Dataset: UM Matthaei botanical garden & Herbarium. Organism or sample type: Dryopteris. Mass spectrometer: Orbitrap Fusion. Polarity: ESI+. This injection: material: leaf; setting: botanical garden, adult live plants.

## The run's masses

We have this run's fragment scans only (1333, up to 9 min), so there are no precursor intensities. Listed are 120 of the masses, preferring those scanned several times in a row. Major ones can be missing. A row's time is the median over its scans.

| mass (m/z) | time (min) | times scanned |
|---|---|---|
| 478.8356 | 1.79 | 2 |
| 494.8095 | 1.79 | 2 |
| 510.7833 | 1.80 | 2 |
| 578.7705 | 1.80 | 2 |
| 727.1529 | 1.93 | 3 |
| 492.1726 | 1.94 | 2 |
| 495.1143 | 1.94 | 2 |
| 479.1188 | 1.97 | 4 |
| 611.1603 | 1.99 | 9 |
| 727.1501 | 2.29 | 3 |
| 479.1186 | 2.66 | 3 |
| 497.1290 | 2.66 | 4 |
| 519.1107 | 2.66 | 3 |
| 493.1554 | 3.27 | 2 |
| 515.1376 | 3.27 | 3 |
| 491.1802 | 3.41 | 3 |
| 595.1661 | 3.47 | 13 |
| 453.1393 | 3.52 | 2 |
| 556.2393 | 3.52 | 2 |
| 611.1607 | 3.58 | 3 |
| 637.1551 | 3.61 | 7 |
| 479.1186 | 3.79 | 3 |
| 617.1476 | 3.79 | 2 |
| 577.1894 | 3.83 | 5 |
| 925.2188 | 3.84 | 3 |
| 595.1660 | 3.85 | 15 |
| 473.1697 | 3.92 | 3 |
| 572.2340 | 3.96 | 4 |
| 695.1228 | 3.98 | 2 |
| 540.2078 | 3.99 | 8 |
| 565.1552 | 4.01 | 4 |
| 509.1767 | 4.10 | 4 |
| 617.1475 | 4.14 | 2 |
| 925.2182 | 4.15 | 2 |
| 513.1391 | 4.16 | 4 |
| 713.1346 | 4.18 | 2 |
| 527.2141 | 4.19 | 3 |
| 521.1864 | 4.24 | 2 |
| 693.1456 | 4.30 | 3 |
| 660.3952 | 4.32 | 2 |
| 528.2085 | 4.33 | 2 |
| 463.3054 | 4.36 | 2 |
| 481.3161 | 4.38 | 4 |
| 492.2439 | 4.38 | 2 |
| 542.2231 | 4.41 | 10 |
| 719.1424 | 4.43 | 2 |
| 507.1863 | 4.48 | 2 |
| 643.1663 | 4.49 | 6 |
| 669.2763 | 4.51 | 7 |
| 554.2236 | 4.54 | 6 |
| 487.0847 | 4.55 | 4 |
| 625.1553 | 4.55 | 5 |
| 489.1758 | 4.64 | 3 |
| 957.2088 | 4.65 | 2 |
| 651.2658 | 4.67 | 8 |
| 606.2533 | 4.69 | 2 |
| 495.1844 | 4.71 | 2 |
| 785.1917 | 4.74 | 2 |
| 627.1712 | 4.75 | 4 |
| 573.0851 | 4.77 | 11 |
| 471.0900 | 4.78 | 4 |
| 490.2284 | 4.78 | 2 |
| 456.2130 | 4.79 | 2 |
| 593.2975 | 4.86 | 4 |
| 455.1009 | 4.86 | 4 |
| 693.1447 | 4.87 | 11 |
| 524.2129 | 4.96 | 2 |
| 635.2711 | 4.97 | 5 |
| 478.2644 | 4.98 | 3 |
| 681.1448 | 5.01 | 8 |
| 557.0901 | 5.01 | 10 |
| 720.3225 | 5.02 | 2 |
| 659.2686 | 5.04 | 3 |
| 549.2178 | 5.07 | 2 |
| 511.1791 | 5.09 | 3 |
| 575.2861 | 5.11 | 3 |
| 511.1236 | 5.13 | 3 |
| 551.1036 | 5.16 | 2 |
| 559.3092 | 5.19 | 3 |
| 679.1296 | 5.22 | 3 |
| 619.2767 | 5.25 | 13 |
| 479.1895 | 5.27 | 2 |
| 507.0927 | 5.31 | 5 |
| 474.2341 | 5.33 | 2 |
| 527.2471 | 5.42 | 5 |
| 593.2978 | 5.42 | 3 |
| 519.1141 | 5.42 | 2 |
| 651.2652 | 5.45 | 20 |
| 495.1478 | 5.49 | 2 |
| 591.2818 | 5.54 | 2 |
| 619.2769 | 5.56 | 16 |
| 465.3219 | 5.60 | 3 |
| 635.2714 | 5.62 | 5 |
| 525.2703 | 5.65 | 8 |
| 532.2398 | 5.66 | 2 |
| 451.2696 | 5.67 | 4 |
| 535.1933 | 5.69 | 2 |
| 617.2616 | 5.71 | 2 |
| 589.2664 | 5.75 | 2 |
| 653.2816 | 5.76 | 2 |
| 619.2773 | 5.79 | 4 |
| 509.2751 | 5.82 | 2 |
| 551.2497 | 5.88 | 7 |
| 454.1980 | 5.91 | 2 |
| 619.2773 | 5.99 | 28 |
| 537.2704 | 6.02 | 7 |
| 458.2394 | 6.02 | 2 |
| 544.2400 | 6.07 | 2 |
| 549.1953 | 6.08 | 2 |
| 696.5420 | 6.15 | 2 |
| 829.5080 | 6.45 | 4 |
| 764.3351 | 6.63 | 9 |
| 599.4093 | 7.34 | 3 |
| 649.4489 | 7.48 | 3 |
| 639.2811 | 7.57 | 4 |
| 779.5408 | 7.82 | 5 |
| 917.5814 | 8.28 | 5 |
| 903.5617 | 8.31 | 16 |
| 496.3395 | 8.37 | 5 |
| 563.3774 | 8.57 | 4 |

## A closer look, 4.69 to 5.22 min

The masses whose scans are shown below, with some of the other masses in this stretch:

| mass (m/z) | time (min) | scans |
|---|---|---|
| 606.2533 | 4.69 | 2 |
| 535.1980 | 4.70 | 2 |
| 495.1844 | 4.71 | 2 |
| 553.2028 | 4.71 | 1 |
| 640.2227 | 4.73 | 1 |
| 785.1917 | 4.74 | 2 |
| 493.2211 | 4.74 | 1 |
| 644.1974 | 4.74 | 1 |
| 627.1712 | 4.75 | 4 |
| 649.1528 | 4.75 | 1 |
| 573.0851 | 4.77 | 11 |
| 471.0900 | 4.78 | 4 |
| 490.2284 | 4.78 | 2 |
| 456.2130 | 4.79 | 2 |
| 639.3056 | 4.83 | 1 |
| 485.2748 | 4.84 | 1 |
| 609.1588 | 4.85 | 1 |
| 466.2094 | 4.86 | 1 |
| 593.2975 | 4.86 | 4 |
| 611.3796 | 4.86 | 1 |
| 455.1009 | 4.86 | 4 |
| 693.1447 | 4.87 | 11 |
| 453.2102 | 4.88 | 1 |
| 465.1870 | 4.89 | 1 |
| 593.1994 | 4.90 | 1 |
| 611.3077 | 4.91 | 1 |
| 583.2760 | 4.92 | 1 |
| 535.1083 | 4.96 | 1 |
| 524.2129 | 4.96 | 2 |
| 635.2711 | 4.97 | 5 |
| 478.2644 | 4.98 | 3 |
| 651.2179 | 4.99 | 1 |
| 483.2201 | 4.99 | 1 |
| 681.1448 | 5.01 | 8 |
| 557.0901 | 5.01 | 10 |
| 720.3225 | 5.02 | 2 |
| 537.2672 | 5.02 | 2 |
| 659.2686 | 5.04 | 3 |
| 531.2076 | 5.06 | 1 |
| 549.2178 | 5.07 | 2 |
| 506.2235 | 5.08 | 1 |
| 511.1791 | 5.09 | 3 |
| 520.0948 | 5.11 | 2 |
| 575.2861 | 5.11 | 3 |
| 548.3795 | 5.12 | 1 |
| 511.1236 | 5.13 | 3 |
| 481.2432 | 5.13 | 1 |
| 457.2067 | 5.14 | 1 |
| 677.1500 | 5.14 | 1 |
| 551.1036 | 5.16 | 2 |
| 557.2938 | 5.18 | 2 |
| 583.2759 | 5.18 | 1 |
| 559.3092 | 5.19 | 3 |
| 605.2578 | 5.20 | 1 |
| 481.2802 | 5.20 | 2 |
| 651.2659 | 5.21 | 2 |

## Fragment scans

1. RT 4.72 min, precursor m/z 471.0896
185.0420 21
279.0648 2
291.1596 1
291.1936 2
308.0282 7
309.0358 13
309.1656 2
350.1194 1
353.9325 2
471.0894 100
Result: Likely Kaempferol-3-O-glucoside, O=c1c(OC2OC(CO)C(O)C(O)C2O)c(-c2ccc(O)cc2)oc2cc(O)cc(O)c12 or a close isomer (C21H20O11, [M+Na]+). Estimated probability 0.79.
Assigned peaks:
185.0420 = C6H10NaO5+
279.0648 = C17H11O4+
308.0282 = C15H9NaO6+•
471.0894 = C21H20NaO11+ precursor

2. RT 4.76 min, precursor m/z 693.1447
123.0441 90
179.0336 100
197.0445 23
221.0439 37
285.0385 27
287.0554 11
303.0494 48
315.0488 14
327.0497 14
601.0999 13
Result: Ion C34H29O16+, likely [M+H]+ of C34H28O16; structure open. Estimated probability 0.71.
Assigned peaks:
123.0441 = C7H7O2+
179.0336 = C9H7O4+
197.0445 = C9H9O5+
221.0439 = C11H9O5+
285.0385 = C15H9O6+
287.0554 = C15H11O6+
303.0494 = C15H11O7+
327.0497 = C17H11O7+

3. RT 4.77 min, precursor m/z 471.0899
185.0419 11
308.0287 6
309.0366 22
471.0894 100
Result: Likely Kaempferol-3-O-glucoside, O=c1c(OC2OC(CO)C(O)C(O)C2O)c(-c2ccc(O)cc2)oc2cc(O)cc(O)c12 or a close isomer (C21H20O11, [M+Na]+). Estimated probability 0.82.
Assigned peaks:
185.0419 = C6H10NaO5+
308.0287 = C15H9NaO6+•
309.0366 = C15H10NaO6+
471.0894 = C21H20NaO11+ precursor

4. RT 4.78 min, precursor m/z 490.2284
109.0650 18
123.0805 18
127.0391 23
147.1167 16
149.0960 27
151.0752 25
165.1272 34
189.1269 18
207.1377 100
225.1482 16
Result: Ion C22H36NO11+, likely [M+NH4]+ of C22H32O11; structure open. Estimated probability 0.98.
Assigned peaks:
109.0650 = C7H9O+
123.0805 = C8H11O+
127.0391 = C6H7O3+
147.1167 = C11H15+
149.0960 = C10H13O+
151.0752 = C9H11O2+
165.1272 = C11H17O+
189.1269 = C13H17O+
207.1377 = C13H19O2+
225.1482 = C13H21O3+

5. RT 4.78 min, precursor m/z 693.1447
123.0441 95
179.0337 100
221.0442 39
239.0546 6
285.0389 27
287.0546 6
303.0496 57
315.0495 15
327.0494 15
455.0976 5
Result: Ion C34H29O16+, likely [M+H]+ of C34H28O16; structure open. Estimated probability 0.72.
Assigned peaks:
123.0441 = C7H7O2+
179.0337 = C9H7O4+
221.0442 = C11H9O5+
239.0546 = C11H11O6+
285.0389 = C15H9O6+
287.0546 = C15H11O6+
303.0496 = C15H11O7+
315.0495 = C16H11O7+
327.0494 = C17H11O7+
455.0976 = C23H19O10+

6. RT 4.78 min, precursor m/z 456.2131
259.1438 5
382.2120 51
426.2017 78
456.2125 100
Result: Ion formula C24H30N3O6+; adduct and structure open. A better scan would help confirm this. Estimated probability 0.92.
Assigned peaks:
259.1438 = C15H19N2O2+
382.2120 = C22H28N3O3+ (C2H2O3 lost)
426.2017 = C23H28N3O5+ (CH2O lost)
456.2125 = C24H30N3O6+ precursor

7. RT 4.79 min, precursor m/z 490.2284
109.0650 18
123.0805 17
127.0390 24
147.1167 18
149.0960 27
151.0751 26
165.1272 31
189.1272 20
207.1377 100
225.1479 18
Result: Ion C22H36NO11+, likely [M+NH4]+ of C22H32O11; structure open. Estimated probability 0.98.
Assigned peaks:
109.0650 = C7H9O+
123.0805 = C8H11O+
127.0390 = C6H7O3+
147.1167 = C11H15+
149.0960 = C10H13O+
151.0751 = C9H11O2+
165.1272 = C11H17O+
189.1272 = C13H17O+
207.1377 = C13H19O2+
225.1479 = C13H21O3+

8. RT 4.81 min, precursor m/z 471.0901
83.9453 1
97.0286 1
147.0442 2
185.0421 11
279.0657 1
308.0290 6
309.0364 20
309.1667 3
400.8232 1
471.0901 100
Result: Likely Kaempferol-3-O-glucoside, O=c1c(OC2OC(CO)C(O)C(O)C2O)c(-c2ccc(O)cc2)oc2cc(O)cc(O)c12 or a close isomer (C21H20O11, [M+Na]+). Estimated probability 0.79.
Assigned peaks:
97.0286 = C5H5O2+
147.0442 = C9H7O2+
185.0421 = C6H10NaO5+
279.0657 = C17H11O4+
308.0290 = C15H9NaO6+•
309.0364 = C15H10NaO6+
471.0901 = C21H20NaO11+ precursor

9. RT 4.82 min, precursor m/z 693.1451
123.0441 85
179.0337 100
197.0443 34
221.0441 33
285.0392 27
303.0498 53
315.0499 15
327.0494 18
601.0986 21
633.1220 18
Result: Ion C34H29O16+, likely [M+H]+ of C34H28O16; structure open. Estimated probability 0.71.
Assigned peaks:
123.0441 = C7H7O2+
179.0337 = C9H7O4+
197.0443 = C9H9O5+
221.0441 = C11H9O5+
285.0392 = C15H9O6+
303.0498 = C15H11O7+
315.0499 = C16H11O7+
327.0494 = C17H11O7+
601.0986 = C31H21O13+ (C3H8O3 lost)
633.1220 = C32H25O14+ (C2H4O2 lost)

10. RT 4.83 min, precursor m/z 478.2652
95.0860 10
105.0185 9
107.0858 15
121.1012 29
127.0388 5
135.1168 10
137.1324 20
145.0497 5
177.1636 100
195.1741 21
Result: Ion C22H40NO10+, likely [M+NH4]+ of C22H36O10; structure open. Estimated probability 0.98.
Assigned peaks:
95.0860 = C7H11+
105.0185 = C3H5O4+
107.0858 = C8H11+
121.1012 = C9H13+
127.0388 = C6H7O3+
135.1168 = C10H15+
137.1324 = C10H17+
145.0497 = C6H9O4+
177.1636 = C13H21+
195.1741 = C13H23O+

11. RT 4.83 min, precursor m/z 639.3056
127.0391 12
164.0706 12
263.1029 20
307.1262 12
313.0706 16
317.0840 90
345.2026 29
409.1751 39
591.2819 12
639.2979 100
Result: Best ion formula, uncertain: C28H48NO15+. What was isolated is the M+1 isotope of that ion. Estimated probability 0.60.

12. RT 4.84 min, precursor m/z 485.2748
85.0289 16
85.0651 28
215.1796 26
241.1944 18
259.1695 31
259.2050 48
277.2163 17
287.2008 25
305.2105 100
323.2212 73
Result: Ion C25H41O9+, likely [M+H]+ of C25H40O9; structure open. Estimated probability 0.70.
Structure candidates for C25H40O9 [M+H]+, most likely first:
0.12 CC1(C(=O)O)CCCC2(C)C3CCC4(O)CC3(CCC12)CC4OC1OC(CO)C(O)C(O)C1O
0.88 not listed
Assigned peaks:
85.0289 = C4H5O2+
85.0651 = C5H9O+
215.1796 = C16H23+
241.1944 = C18H25+
259.1695 = C17H23O2+
259.2050 = C18H27O+
277.2163 = C18H29O2+
287.2008 = C19H27O2+
305.2105 = C19H29O3+
323.2212 = C19H31O4+

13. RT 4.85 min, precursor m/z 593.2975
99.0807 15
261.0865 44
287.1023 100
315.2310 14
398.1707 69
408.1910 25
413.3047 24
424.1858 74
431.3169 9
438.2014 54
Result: Best ion formula, uncertain: C32H41N4O7+. Estimated probability 0.50.
Assigned peaks:
99.0807 = C6H11O+
261.0865 = C13H13N2O4+
287.1023 = C15H15N2O4+
315.2310 = C21H31O2+
398.1707 = C21H24N3O5+
408.1910 = C23H26N3O4+
424.1858 = C23H26N3O5+
431.3169 = C28H39N4+
438.2014 = C24H28N3O5+

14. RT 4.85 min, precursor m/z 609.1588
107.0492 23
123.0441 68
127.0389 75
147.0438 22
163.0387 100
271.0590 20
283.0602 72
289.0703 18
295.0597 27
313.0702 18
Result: Best ion formula, uncertain: C29H30NaO13+. This ion alone may not settle the call. Estimated probability 0.59.
Assigned peaks:
107.0492 = C7H7O+
123.0441 = C7H7O2+
127.0389 = C6H7O3+
147.0438 = C9H7O2+
163.0387 = C9H7O3+
283.0602 = C16H11O5+
289.0703 = C15H13O6+
295.0597 = C17H11O5+
313.0702 = C17H13O6+

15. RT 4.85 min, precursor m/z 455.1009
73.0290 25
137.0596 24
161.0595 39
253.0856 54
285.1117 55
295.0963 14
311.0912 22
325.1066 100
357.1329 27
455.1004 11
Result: Level 4: C20H22O10S | [M+H]+.
Assigned peaks:
73.0290 = C3H5O2+
137.0596 = C8H9O2+
161.0595 = C10H9O2+
253.0856 = C16H13O3+
285.1117 = C17H17O4+
295.0963 = C18H15O4+
311.0912 = C18H15O5+
325.1066 = C19H17O5+
357.1329 = C20H21O6+ (H2O4S lost)
455.1004 = C20H23O10S+ precursor

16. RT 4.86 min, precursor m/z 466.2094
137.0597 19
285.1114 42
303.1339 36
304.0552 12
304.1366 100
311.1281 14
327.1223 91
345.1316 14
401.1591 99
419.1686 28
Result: Low-mass fragments fit 137.0597 C8H9O2+.

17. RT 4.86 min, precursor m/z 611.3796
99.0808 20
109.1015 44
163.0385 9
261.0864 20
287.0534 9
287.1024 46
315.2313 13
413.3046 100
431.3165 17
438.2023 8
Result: Best ion formula, uncertain: C33H55O10+. Estimated probability 0.81.
Structure candidates for C33H54O10 [M+H]+, most likely first:
0.21 CC(C(O)CCC(C)(C)OC1OC(CO)C(O)C(O)C1O)C1CCC2(O)C3=CC(=O)C4CC(O)CCC4(C)C3CCC12C
0.79 not listed
Assigned peaks:
99.0808 = C6H11O+
109.1015 = C8H13+
163.0385 = C9H7O3+
315.2313 = C21H31O2+
413.3046 = C27H41O3+
431.3165 = C27H43O4+

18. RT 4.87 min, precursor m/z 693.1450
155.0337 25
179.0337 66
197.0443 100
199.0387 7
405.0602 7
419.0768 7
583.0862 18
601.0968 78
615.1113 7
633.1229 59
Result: Ion C34H29O16+, likely [M+H]+ of C34H28O16; structure open. Estimated probability 0.87.
Assigned peaks:
155.0337 = C7H7O4+
179.0337 = C9H7O4+
197.0443 = C9H9O5+
199.0387 = C12H7O3+
405.0602 = C22H13O8+
419.0768 = C23H15O8+
583.0862 = C31H19O12+
601.0968 = C31H21O13+ (C3H8O3 lost)
633.1229 = C32H25O14+ (C2H4O2 lost)

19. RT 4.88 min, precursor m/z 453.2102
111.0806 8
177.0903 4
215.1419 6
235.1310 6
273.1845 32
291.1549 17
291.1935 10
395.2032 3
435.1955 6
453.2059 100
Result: Low-mass fragments fit 111.0806 C7H11O+.

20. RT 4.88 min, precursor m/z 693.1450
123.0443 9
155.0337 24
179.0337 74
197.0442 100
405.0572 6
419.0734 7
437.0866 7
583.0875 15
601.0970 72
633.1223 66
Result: Ion C34H29O16+, likely [M+H]+ of C34H28O16; structure open. Estimated probability 0.87.
Assigned peaks:
123.0443 = C7H7O2+
155.0337 = C7H7O4+
179.0337 = C9H7O4+
197.0442 = C9H9O5+
437.0866 = C23H17O9+
583.0875 = C31H19O12+
601.0970 = C31H21O13+ (C3H8O3 lost)
633.1223 = C32H25O14+ (C2H4O2 lost)

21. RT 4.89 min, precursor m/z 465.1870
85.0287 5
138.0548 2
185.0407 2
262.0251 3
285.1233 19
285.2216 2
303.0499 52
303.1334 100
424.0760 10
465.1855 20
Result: Ion C22H29N2O9+, likely [M+H]+ of C22H28N2O9; structure open. Estimated probability 0.77.
Assigned peaks:
85.0287 = C4H5O2+
285.1233 = C16H17N2O3+
303.0499 = C15H11O7+
303.1334 = C16H19N2O4+
465.1855 = C22H29N2O9+ precursor

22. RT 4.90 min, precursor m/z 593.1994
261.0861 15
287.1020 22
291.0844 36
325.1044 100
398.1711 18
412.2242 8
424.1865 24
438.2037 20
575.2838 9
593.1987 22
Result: Best ion formula, uncertain: C27H38KO12+. This ion alone may not settle the call. Estimated probability 0.71.
Assigned peaks:
291.0844 = C10H20KO7+
325.1044 = C14H22KO6+
424.1865 = C20H33KO7+•
438.2037 = C26H30O6+•
593.1987 = C27H38KO12+ precursor

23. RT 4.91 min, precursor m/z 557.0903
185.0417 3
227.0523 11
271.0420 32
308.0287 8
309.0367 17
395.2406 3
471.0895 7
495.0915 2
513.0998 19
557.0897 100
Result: Ion C24H22NaO14+, likely [M+Na]+ of C24H22O14; structure open. Estimated probability 0.98.
Structure candidates for C24H22O14 [M+Na]+, most likely first:
0.49 UNII-Y21Y84KXUM, O=C(O)CC(=O)OCC1OC(Oc2c(-c3ccc(O)cc3)oc3cc(O)cc(O)c3c2=O)C(O)C(O)C1O
0.13 O=C(O)CC(=O)OC1C(O)C(CO)OC(Oc2c(-c3ccc(O)cc3)oc3cc(O)cc(O)c3c2=O)C1O
0.11 O=C(O)CC(=O)OC1C(CO)OC(Oc2c(-c3ccc(O)cc3)oc3cc(O)cc(O)c3c2=O)C(O)C1O
0.27 not listed
Assigned peaks:
185.0417 = C6H10NaO5+
227.0523 = C8H12NaO6+
271.0420 = C9H12NaO8+
308.0287 = C15H9NaO6+•
309.0367 = C15H10NaO6+
471.0895 = C21H20NaO11+ (C3H2O3 lost)
513.0998 = C23H22NaO12+ (CO2 lost)
557.0897 = C24H22NaO14+ precursor

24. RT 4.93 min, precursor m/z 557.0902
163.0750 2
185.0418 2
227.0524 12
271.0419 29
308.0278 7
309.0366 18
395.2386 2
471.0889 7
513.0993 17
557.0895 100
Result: Ion C24H22NaO14+, likely [M+Na]+ of C24H22O14; structure open. Estimated probability 0.97.
Structure candidates for C24H22O14 [M+Na]+, most likely first:
0.49 UNII-Y21Y84KXUM, O=C(O)CC(=O)OCC1OC(Oc2c(-c3ccc(O)cc3)oc3cc(O)cc(O)c3c2=O)C(O)C(O)C1O
0.13 O=C(O)CC(=O)OC1C(O)C(CO)OC(Oc2c(-c3ccc(O)cc3)oc3cc(O)cc(O)c3c2=O)C1O
0.11 O=C(O)CC(=O)OC1C(CO)OC(Oc2c(-c3ccc(O)cc3)oc3cc(O)cc(O)c3c2=O)C(O)C1O
0.27 not listed
Assigned peaks:
163.0750 = C10H11O2+
185.0418 = C6H10NaO5+
227.0524 = C8H12NaO6+
271.0419 = C9H12NaO8+
309.0366 = C15H10NaO6+
471.0889 = C21H20NaO11+ (C3H2O3 lost)
513.0993 = C23H22NaO12+ (CO2 lost)
557.0895 = C24H22NaO14+ precursor

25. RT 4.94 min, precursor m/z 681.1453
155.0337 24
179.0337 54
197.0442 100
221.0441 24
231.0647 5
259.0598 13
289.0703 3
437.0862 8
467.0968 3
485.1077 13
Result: Ion C33H29O16+, likely [M+H]+ of C33H28O16; structure open. Estimated probability 0.76.
Assigned peaks:
155.0337 = C7H7O4+
179.0337 = C9H7O4+
197.0442 = C9H9O5+
221.0441 = C11H9O5+
231.0647 = C13H11O4+
259.0598 = C14H11O5+
437.0862 = C23H17O9+
485.1077 = C24H21O11+

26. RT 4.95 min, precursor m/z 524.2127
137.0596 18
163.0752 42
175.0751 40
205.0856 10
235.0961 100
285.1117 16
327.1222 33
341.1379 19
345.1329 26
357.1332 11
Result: Ion C25H34NO11+, likely [M+NH4]+ of C25H30O11; structure open. Estimated probability 0.99.
Assigned peaks:
137.0596 = C8H9O2+
163.0752 = C10H11O2+
175.0751 = C11H11O2+
205.0856 = C12H13O3+
235.0961 = C13H15O4+
285.1117 = C17H17O4+
327.1222 = C19H19O5+
341.1379 = C20H21O5+
345.1329 = C19H21O6+
357.1332 = C20H21O6+

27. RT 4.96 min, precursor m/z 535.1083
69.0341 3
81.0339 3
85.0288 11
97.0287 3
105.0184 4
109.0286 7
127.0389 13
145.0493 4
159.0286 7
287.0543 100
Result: Elutes with scan 23, and together they fit one molecule, C24H22O14, as [M+Na]+ there and [M+H]+ here. Likely UNII-Y21Y84KXUM, O=C(O)CC(=O)OCC1OC(Oc2c(-c3ccc(O)cc3)oc3cc(O)cc(O)c3c2=O)C(O)C(O)C1O or a close isomer (C24H22O14, [M+H]+). Estimated probability 0.76.
Assigned peaks:
85.0288 = C4H5O2+
105.0184 = C3H5O4+
109.0286 = C6H5O2+
127.0389 = C6H7O3+
145.0493 = C6H9O4+
159.0286 = C6H7O5+
287.0543 = C15H11O6+

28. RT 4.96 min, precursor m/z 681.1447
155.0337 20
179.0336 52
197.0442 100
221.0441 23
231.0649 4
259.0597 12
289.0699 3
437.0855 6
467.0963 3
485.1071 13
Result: Ion C33H29O16+, likely [M+H]+ of C33H28O16; structure open. Estimated probability 0.76.
Assigned peaks:
155.0337 = C7H7O4+
179.0336 = C9H7O4+
197.0442 = C9H9O5+
221.0441 = C11H9O5+
259.0597 = C14H11O5+
437.0855 = C23H17O9+
485.1071 = C24H21O11+

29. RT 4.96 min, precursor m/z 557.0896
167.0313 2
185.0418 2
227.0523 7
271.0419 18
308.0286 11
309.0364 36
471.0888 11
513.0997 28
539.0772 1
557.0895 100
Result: Appears at about the same time as scan 27, and the two masses fit one molecule, C24H22O14, as [M+H]+ there and [M+Na]+ here. The ion is then C24H22NaO14+.
Assigned peaks:
167.0313 = C6H8NaO4+
185.0418 = C6H10NaO5+
227.0523 = C8H12NaO6+
271.0419 = C9H12NaO8+
308.0286 = C15H9NaO6+•
309.0364 = C15H10NaO6+
471.0888 = C21H20NaO11+ (C3H2O3 lost)
513.0997 = C23H22NaO12+ (CO2 lost)
557.0895 = C24H22NaO14+ precursor

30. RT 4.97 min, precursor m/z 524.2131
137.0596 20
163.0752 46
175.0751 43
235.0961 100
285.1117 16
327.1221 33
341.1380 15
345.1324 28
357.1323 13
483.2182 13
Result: Ion C25H34NO11+, likely [M+NH4]+ of C25H30O11; structure open. Estimated probability 0.99.
Assigned peaks:
137.0596 = C8H9O2+
163.0752 = C10H11O2+
175.0751 = C11H11O2+
235.0961 = C13H15O4+
285.1117 = C17H17O4+
327.1221 = C19H19O5+
341.1380 = C20H21O5+
345.1324 = C19H21O6+
357.1323 = C20H21O6+

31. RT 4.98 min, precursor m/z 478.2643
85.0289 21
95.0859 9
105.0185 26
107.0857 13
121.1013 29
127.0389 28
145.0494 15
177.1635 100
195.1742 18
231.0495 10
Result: Ion C22H40NO10+, likely [M+NH4]+ of C22H36O10; structure open. Estimated probability 0.98.
Assigned peaks:
85.0289 = C4H5O2+
95.0859 = C7H11+
105.0185 = C3H5O4+
107.0857 = C8H11+
121.1013 = C9H13+
127.0389 = C6H7O3+
145.0494 = C6H9O4+
177.1635 = C13H21+
195.1742 = C13H23O+
231.0495 = C9H11O7+

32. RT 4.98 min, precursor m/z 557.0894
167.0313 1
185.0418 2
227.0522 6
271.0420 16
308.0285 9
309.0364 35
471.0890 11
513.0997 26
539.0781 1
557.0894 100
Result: Appears at about the same time as scan 27, and together they fit one molecule, C24H22O14, as [M+H]+ there and [M+Na]+ here. That would make the ion C24H22NaO14+.
Assigned peaks:
167.0313 = C6H8NaO4+
185.0418 = C6H10NaO5+
227.0522 = C8H12NaO6+
271.0420 = C9H12NaO8+
308.0285 = C15H9NaO6+•
309.0364 = C15H10NaO6+
471.0890 = C21H20NaO11+ (C3H2O3 lost)
513.0997 = C23H22NaO12+ (CO2 lost)
539.0781 = C24H20NaO13+ (H2O lost)
557.0894 = C24H22NaO14+ precursor

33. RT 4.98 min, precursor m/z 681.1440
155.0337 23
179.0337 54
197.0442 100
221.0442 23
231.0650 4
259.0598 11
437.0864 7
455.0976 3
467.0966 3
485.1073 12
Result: Ion C33H29O16+, likely [M+H]+ of C33H28O16; structure open. Estimated probability 0.76.
Assigned peaks:
155.0337 = C7H7O4+
179.0337 = C9H7O4+
197.0442 = C9H9O5+
221.0442 = C11H9O5+
231.0650 = C13H11O4+
259.0598 = C14H11O5+
437.0864 = C23H17O9+
485.1073 = C24H21O11+

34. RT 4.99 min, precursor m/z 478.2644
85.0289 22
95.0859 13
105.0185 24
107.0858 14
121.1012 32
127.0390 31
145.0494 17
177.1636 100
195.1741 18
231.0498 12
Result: Ion C22H40NO10+, likely [M+NH4]+ of C22H36O10; structure open. Estimated probability 0.98.
Assigned peaks:
85.0289 = C4H5O2+
95.0859 = C7H11+
105.0185 = C3H5O4+
107.0858 = C8H11+
121.1012 = C9H13+
127.0390 = C6H7O3+
145.0494 = C6H9O4+
177.1636 = C13H21+
195.1741 = C13H23O+
231.0498 = C9H11O7+

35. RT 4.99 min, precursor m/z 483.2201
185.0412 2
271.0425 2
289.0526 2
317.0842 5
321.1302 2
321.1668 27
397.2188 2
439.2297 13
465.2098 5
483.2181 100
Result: Appears at about the same time as scan 10, and the two masses fit one molecule, C22H36O10, as [M+NH4]+ there and [M+Na]+ here. So this ion is probably C22H36NaO10+.
Assigned peaks:
185.0412 = C6H10NaO5+
271.0425 = C9H12NaO8+
289.0526 = C9H14NaO9+
317.0842 = C11H18NaO9+
321.1302 = C15H22NaO6+
321.1668 = C16H26NaO5+
397.2188 = C19H34NaO7+ (C3H2O3 lost)
439.2297 = C21H36NaO8+ (CO2 lost)
465.2098 = C22H34NaO9+ (H2O lost)
483.2181 = C22H36NaO10+ precursor

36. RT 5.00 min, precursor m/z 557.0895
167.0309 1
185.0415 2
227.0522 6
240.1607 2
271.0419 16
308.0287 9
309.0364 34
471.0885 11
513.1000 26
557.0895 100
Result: Elutes with scan 27, and together they fit one molecule, C24H22O14, as [M+H]+ there and [M+Na]+ here. So this ion is probably C24H22NaO14+.
Assigned peaks:
167.0309 = C6H8NaO4+
185.0415 = C6H10NaO5+
227.0522 = C8H12NaO6+
271.0419 = C9H12NaO8+
308.0287 = C15H9NaO6+•
309.0364 = C15H10NaO6+
471.0885 = C21H20NaO11+ (C3H2O3 lost)
513.1000 = C23H22NaO12+ (CO2 lost)
557.0895 = C24H22NaO14+ precursor

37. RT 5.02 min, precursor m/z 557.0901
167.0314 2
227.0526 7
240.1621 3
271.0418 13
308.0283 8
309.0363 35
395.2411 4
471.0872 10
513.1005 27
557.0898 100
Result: Elutes with scan 27, and together they fit one molecule, C24H22O14, as [M+H]+ there and [M+Na]+ here. That would make the ion C24H22NaO14+.
Structure candidates for C24H22O14 [M+Na]+, most likely first:
0.49 UNII-Y21Y84KXUM, O=C(O)CC(=O)OCC1OC(Oc2c(-c3ccc(O)cc3)oc3cc(O)cc(O)c3c2=O)C(O)C(O)C1O
0.13 O=C(O)CC(=O)OC1C(O)C(CO)OC(Oc2c(-c3ccc(O)cc3)oc3cc(O)cc(O)c3c2=O)C1O
0.11 O=C(O)CC(=O)OC1C(CO)OC(Oc2c(-c3ccc(O)cc3)oc3cc(O)cc(O)c3c2=O)C(O)C1O
0.27 not listed
Assigned peaks:
167.0314 = C6H8NaO4+
227.0526 = C8H12NaO6+
271.0418 = C9H12NaO8+
308.0283 = C15H9NaO6+•
309.0363 = C15H10NaO6+
513.1005 = C23H22NaO12+ (CO2 lost)
557.0898 = C24H22NaO14+ precursor

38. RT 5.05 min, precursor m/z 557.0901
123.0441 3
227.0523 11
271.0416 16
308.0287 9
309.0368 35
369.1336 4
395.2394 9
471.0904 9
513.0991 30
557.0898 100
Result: Elutes with scan 27, and together they fit one molecule, C24H22O14, as [M+H]+ there and [M+Na]+ here. So this ion is probably C24H22NaO14+.
Structure candidates for C24H22O14 [M+Na]+, most likely first:
0.49 UNII-Y21Y84KXUM, O=C(O)CC(=O)OCC1OC(Oc2c(-c3ccc(O)cc3)oc3cc(O)cc(O)c3c2=O)C(O)C(O)C1O
0.13 O=C(O)CC(=O)OC1C(O)C(CO)OC(Oc2c(-c3ccc(O)cc3)oc3cc(O)cc(O)c3c2=O)C1O
0.11 O=C(O)CC(=O)OC1C(CO)OC(Oc2c(-c3ccc(O)cc3)oc3cc(O)cc(O)c3c2=O)C(O)C1O
0.27 not listed
Assigned peaks:
123.0441 = C7H7O2+
227.0523 = C8H12NaO6+
271.0416 = C9H12NaO8+
308.0287 = C15H9NaO6+•
309.0368 = C15H10NaO6+
471.0904 = C21H20NaO11+ (C3H2O3 lost)
513.0991 = C23H22NaO12+ (CO2 lost)
557.0898 = C24H22NaO14+ precursor

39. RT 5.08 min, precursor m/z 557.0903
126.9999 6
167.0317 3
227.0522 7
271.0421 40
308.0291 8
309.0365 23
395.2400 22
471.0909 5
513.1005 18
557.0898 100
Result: Elutes with scan 27, and the two masses fit one molecule, C24H22O14, as [M+H]+ there and [M+Na]+ here. That would make the ion C24H22NaO14+.
Structure candidates for C24H22O14 [M+Na]+, most likely first:
0.49 UNII-Y21Y84KXUM, O=C(O)CC(=O)OCC1OC(Oc2c(-c3ccc(O)cc3)oc3cc(O)cc(O)c3c2=O)C(O)C(O)C1O
0.13 O=C(O)CC(=O)OC1C(O)C(CO)OC(Oc2c(-c3ccc(O)cc3)oc3cc(O)cc(O)c3c2=O)C1O
0.11 O=C(O)CC(=O)OC1C(CO)OC(Oc2c(-c3ccc(O)cc3)oc3cc(O)cc(O)c3c2=O)C(O)C1O
0.27 not listed
Assigned peaks:
126.9999 = C3H4NaO4+
167.0317 = C6H8NaO4+
227.0522 = C8H12NaO6+
271.0421 = C9H12NaO8+
308.0291 = C15H9NaO6+•
309.0365 = C15H10NaO6+
471.0909 = C21H20NaO11+ (C3H2O3 lost)
513.1005 = C23H22NaO12+ (CO2 lost)
557.0898 = C24H22NaO14+ precursor

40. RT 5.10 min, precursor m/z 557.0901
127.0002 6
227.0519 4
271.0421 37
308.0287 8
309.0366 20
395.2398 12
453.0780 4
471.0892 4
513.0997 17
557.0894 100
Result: Comes out with scan 27, and the two masses fit one molecule, C24H22O14, as [M+H]+ there and [M+Na]+ here. That would make the ion C24H22NaO14+.
Structure candidates for C24H22O14 [M+Na]+, most likely first:
0.49 UNII-Y21Y84KXUM, O=C(O)CC(=O)OCC1OC(Oc2c(-c3ccc(O)cc3)oc3cc(O)cc(O)c3c2=O)C(O)C(O)C1O
0.13 O=C(O)CC(=O)OC1C(O)C(CO)OC(Oc2c(-c3ccc(O)cc3)oc3cc(O)cc(O)c3c2=O)C1O
0.11 O=C(O)CC(=O)OC1C(CO)OC(Oc2c(-c3ccc(O)cc3)oc3cc(O)cc(O)c3c2=O)C(O)C1O
0.27 not listed
Assigned peaks:
127.0002 = C3H4NaO4+
227.0519 = C8H12NaO6+
271.0421 = C9H12NaO8+
308.0287 = C15H9NaO6+•
309.0366 = C15H10NaO6+
453.0780 = C21H18NaO10+
471.0892 = C21H20NaO11+ (C3H2O3 lost)
513.0997 = C23H22NaO12+ (CO2 lost)
557.0894 = C24H22NaO14+ precursor

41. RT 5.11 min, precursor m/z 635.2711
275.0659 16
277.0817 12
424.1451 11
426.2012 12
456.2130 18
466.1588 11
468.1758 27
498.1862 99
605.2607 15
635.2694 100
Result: Best ion formula, uncertain: C33H39N4O9+. Estimated probability 0.51.
Assigned peaks:
275.0659 = C13H11N2O5+
277.0817 = C13H13N2O5+
424.1451 = C31H20O2+•
426.2012 = C23H28N3O5+
456.2130 = C24H30N3O6+
468.1758 = C24H26N3O7+
498.1862 = C25H28N3O8+
605.2607 = C32H37N4O8+ (CH2O lost)
635.2694 = C33H39N4O9+ precursor

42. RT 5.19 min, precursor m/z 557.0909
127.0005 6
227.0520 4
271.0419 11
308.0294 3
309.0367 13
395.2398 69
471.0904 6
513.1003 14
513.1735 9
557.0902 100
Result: This mass peaks at the same time as that of scan 27, and the two masses fit one molecule, C24H22O14, as [M+H]+ there and [M+Na]+ here. So this ion is probably C24H22NaO14+.

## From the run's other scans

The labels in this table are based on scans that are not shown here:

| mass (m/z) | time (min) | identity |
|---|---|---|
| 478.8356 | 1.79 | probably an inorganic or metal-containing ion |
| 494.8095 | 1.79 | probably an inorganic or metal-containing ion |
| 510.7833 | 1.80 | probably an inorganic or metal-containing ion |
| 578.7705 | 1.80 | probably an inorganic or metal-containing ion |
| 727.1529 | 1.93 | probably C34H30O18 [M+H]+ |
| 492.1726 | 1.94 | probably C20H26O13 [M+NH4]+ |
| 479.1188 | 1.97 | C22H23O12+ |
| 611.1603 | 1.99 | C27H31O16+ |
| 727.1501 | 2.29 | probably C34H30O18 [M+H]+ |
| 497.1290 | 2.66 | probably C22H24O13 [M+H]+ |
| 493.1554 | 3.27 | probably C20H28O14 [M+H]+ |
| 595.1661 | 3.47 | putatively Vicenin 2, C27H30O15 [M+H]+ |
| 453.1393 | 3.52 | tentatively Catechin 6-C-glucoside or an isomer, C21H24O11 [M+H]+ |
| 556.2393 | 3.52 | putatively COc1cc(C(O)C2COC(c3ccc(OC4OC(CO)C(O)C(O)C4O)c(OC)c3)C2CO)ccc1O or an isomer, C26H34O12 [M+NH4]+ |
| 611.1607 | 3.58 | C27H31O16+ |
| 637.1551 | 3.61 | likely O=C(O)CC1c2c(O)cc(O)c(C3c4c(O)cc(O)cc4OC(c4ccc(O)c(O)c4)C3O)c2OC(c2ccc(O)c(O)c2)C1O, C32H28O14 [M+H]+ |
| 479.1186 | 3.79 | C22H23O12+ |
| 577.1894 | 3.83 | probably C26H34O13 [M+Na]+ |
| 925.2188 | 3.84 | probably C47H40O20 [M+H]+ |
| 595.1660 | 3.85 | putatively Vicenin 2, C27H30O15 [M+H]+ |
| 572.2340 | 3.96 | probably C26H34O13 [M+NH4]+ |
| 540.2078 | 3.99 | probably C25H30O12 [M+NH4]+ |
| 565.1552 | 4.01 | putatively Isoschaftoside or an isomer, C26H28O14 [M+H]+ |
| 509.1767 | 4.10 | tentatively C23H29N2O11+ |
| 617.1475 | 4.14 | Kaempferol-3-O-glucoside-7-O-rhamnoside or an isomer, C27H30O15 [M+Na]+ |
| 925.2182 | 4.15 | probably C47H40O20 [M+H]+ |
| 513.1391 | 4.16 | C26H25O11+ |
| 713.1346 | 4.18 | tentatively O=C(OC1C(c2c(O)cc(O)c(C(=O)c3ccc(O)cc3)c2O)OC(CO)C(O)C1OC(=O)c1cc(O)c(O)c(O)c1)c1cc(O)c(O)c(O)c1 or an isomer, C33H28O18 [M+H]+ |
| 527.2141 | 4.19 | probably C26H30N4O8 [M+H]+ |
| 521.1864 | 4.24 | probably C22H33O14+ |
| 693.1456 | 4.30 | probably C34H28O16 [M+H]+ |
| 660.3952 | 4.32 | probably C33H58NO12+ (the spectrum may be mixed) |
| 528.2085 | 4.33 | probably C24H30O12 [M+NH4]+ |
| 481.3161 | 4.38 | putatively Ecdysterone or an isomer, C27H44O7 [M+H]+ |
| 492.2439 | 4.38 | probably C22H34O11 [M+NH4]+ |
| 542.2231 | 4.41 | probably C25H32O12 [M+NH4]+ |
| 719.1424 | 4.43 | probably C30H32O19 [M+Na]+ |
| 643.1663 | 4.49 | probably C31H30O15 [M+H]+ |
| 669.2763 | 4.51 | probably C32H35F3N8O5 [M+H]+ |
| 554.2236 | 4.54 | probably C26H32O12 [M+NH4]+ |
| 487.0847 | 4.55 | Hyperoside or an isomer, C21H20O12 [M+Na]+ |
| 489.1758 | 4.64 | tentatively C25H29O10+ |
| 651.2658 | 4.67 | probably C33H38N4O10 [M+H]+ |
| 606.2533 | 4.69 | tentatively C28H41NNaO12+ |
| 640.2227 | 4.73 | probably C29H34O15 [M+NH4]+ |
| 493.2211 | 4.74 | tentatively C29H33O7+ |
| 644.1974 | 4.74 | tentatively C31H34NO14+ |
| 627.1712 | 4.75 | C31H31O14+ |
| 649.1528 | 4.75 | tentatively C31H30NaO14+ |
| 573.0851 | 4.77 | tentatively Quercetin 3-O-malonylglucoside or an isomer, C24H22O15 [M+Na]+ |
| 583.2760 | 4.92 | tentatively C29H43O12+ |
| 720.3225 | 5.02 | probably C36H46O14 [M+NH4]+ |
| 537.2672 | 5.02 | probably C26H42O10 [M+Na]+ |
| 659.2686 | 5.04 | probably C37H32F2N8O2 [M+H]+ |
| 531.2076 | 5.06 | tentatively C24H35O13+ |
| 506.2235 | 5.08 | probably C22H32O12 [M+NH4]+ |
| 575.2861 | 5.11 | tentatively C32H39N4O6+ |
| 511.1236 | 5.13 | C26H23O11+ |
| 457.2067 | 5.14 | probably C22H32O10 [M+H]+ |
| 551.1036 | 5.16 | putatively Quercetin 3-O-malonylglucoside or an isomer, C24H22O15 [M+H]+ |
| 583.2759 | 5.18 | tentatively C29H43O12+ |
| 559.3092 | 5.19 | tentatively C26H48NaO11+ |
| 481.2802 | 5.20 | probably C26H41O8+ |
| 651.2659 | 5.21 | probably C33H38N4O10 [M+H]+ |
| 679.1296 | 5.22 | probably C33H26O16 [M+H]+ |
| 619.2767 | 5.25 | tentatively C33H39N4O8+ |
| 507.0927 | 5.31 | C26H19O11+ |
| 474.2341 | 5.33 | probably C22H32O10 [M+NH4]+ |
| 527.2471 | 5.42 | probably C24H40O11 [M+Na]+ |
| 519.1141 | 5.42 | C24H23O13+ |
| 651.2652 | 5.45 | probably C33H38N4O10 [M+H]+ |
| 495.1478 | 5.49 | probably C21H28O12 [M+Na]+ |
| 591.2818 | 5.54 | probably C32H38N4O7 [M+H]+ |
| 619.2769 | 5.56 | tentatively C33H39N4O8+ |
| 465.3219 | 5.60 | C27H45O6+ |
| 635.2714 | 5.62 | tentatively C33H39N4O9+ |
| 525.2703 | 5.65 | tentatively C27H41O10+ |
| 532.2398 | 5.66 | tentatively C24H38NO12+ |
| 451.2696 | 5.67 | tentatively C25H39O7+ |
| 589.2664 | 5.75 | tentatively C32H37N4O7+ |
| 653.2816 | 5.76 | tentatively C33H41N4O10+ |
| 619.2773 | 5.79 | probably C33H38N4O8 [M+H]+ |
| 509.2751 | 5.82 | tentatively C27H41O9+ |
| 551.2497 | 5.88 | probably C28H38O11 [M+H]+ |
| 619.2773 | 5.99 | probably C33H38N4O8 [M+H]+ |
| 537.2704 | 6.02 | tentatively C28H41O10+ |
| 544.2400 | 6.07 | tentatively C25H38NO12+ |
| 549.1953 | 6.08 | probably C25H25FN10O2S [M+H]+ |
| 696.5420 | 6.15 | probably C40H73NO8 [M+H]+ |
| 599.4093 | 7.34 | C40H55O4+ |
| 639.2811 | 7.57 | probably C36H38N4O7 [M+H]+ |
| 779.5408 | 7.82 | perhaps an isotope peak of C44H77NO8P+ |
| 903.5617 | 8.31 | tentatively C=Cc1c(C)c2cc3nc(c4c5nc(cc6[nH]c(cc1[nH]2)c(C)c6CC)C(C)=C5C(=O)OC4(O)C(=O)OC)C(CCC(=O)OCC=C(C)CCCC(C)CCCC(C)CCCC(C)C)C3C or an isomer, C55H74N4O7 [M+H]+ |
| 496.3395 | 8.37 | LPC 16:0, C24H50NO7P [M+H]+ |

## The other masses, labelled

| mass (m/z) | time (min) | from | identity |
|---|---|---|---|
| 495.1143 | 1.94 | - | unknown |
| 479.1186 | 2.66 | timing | probably [M+H-H2O]+ of the molecule that gives 497.1290 (C22H24O13) |
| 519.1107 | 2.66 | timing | probably [M+Na]+ of the molecule that gives 497.1290 (C22H24O13) |
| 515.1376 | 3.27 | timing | probably [M+Na]+ of the molecule that gives 493.1554 (C20H28O14) |
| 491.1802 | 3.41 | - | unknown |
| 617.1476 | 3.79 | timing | probably [M+Na]+ of the molecule that gives 595.1660 (putatively Vicenin 2) |
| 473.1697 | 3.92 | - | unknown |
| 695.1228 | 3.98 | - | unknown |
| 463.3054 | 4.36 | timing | probably [M+H-H2O]+ of the molecule that gives 481.3161 (putatively Ecdysterone or an isomer) |
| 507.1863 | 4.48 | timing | probably [M+H-H2O]+ of the molecule that gives 542.2231 (C25H32O12) |
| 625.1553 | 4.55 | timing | probably [M+H-H2O]+ of the molecule that gives 643.1663 (C31H30O15) |
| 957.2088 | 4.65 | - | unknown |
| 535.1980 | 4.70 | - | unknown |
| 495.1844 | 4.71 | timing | probably [M+Na]+ of the molecule that gives 490.2284 (C22H32O11) |
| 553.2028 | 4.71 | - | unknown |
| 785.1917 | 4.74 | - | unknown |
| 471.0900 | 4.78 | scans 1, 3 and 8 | likely Kaempferol-3-O-glucoside or an isomer, C21H20O11 [M+Na]+ |
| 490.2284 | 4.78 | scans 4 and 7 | probably C22H32O11 [M+NH4]+ |
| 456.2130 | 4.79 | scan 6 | probably C24H30N3O6+ |
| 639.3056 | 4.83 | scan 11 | perhaps an isotope peak of C28H48NO15+ |
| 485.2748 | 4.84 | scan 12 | probably C25H40O9 [M+H]+ |
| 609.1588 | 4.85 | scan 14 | tentatively C29H30NaO13+ |
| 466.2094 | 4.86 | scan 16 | unknown |
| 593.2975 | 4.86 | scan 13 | tentatively C32H41N4O7+ |
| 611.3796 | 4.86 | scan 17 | tentatively C33H55O10+ |
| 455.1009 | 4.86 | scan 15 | probably C20H22O10S [M+H]+ |
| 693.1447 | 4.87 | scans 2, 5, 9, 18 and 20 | probably C34H28O16 [M+H]+ |
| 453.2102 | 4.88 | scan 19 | unknown |
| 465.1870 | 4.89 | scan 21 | probably C22H28N2O9 [M+H]+ |
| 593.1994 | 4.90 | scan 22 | tentatively C27H38KO12+ |
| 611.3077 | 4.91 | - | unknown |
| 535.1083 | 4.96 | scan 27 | likely UNII-Y21Y84KXUM or an isomer, C24H22O14 [M+H]+ |
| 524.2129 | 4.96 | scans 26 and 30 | probably C25H30O11 [M+NH4]+ |
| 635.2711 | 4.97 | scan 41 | tentatively C33H39N4O9+ |
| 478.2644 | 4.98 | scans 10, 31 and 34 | probably C22H36O10 [M+NH4]+ |
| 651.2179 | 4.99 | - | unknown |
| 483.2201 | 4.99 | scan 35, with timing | probably [M+Na]+ of the molecule that gives 478.2644 (C22H36O10) |
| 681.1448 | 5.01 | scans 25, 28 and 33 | probably C33H28O16 [M+H]+ |
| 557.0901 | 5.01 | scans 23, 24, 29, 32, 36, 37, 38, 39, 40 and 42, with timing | probably [M+Na]+ of the molecule that gives 535.1083 (likely UNII-Y21Y84KXUM or an isomer) |
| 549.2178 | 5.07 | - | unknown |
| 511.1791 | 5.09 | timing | probably [M+Na]+ of the molecule that gives 506.2235 (C22H32O12) |
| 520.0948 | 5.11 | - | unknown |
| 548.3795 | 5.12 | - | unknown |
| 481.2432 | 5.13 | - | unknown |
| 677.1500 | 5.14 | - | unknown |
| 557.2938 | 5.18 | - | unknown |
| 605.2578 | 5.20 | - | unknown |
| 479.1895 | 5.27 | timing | probably [M+Na]+ of the molecule that gives 474.2341 (C22H32O10) |
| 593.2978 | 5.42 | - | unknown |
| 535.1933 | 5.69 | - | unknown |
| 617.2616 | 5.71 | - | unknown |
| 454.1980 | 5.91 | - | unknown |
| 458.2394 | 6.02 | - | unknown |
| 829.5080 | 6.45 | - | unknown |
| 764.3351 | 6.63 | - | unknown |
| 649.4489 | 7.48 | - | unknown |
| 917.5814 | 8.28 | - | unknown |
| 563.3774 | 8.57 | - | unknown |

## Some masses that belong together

- At 2.66 min, 3 masses probably come from one molecule, C22H24O13: 497.1290 [M+H]+, 519.1107 [M+Na]+ and 479.1186 [M+H-H2O]+.
- At 3.27 min, 2 masses probably come from one molecule, C20H28O14: 493.1554 [M+H]+ and 515.1376 [M+Na]+.
- At 3.85 min, 2 masses probably come from one molecule, putatively Vicenin 2 (C27H30O15): 595.1660 [M+H]+ and 617.1476 [M+Na]+.
- At 4.38 min, 2 masses probably come from one molecule, putatively Ecdysterone or an isomer (C27H44O7): 481.3161 [M+H]+ and 463.3054 [M+H-H2O]+.
- At 4.41 min, 2 masses probably come from one molecule, C25H32O12: 542.2231 [M+NH4]+ and 507.1863 [M+H-H2O]+.
- At 4.49 min, 2 masses probably come from one molecule, C31H30O15: 643.1663 [M+H]+ and 625.1553 [M+H-H2O]+.
- At 4.78 min, 2 masses probably come from one molecule, C22H32O11: 490.2284 [M+NH4]+ and 495.1844 [M+Na]+.
- At 4.96 min, 2 masses probably come from one molecule, likely UNII-Y21Y84KXUM or an isomer (C24H22O14): 535.1083 [M+H]+ and 557.0901 [M+Na]+.
- At 4.98 min, 2 masses probably come from one molecule, C22H36O10: 478.2644 [M+NH4]+ and 483.2201 [M+Na]+.
- At 5.08 min, 2 masses probably come from one molecule, C22H32O12: 506.2235 [M+NH4]+ and 511.1791 [M+Na]+.
- At 5.33 min, 2 masses probably come from one molecule, C22H32O10: 474.2341 [M+NH4]+ and 479.1895 [M+Na]+.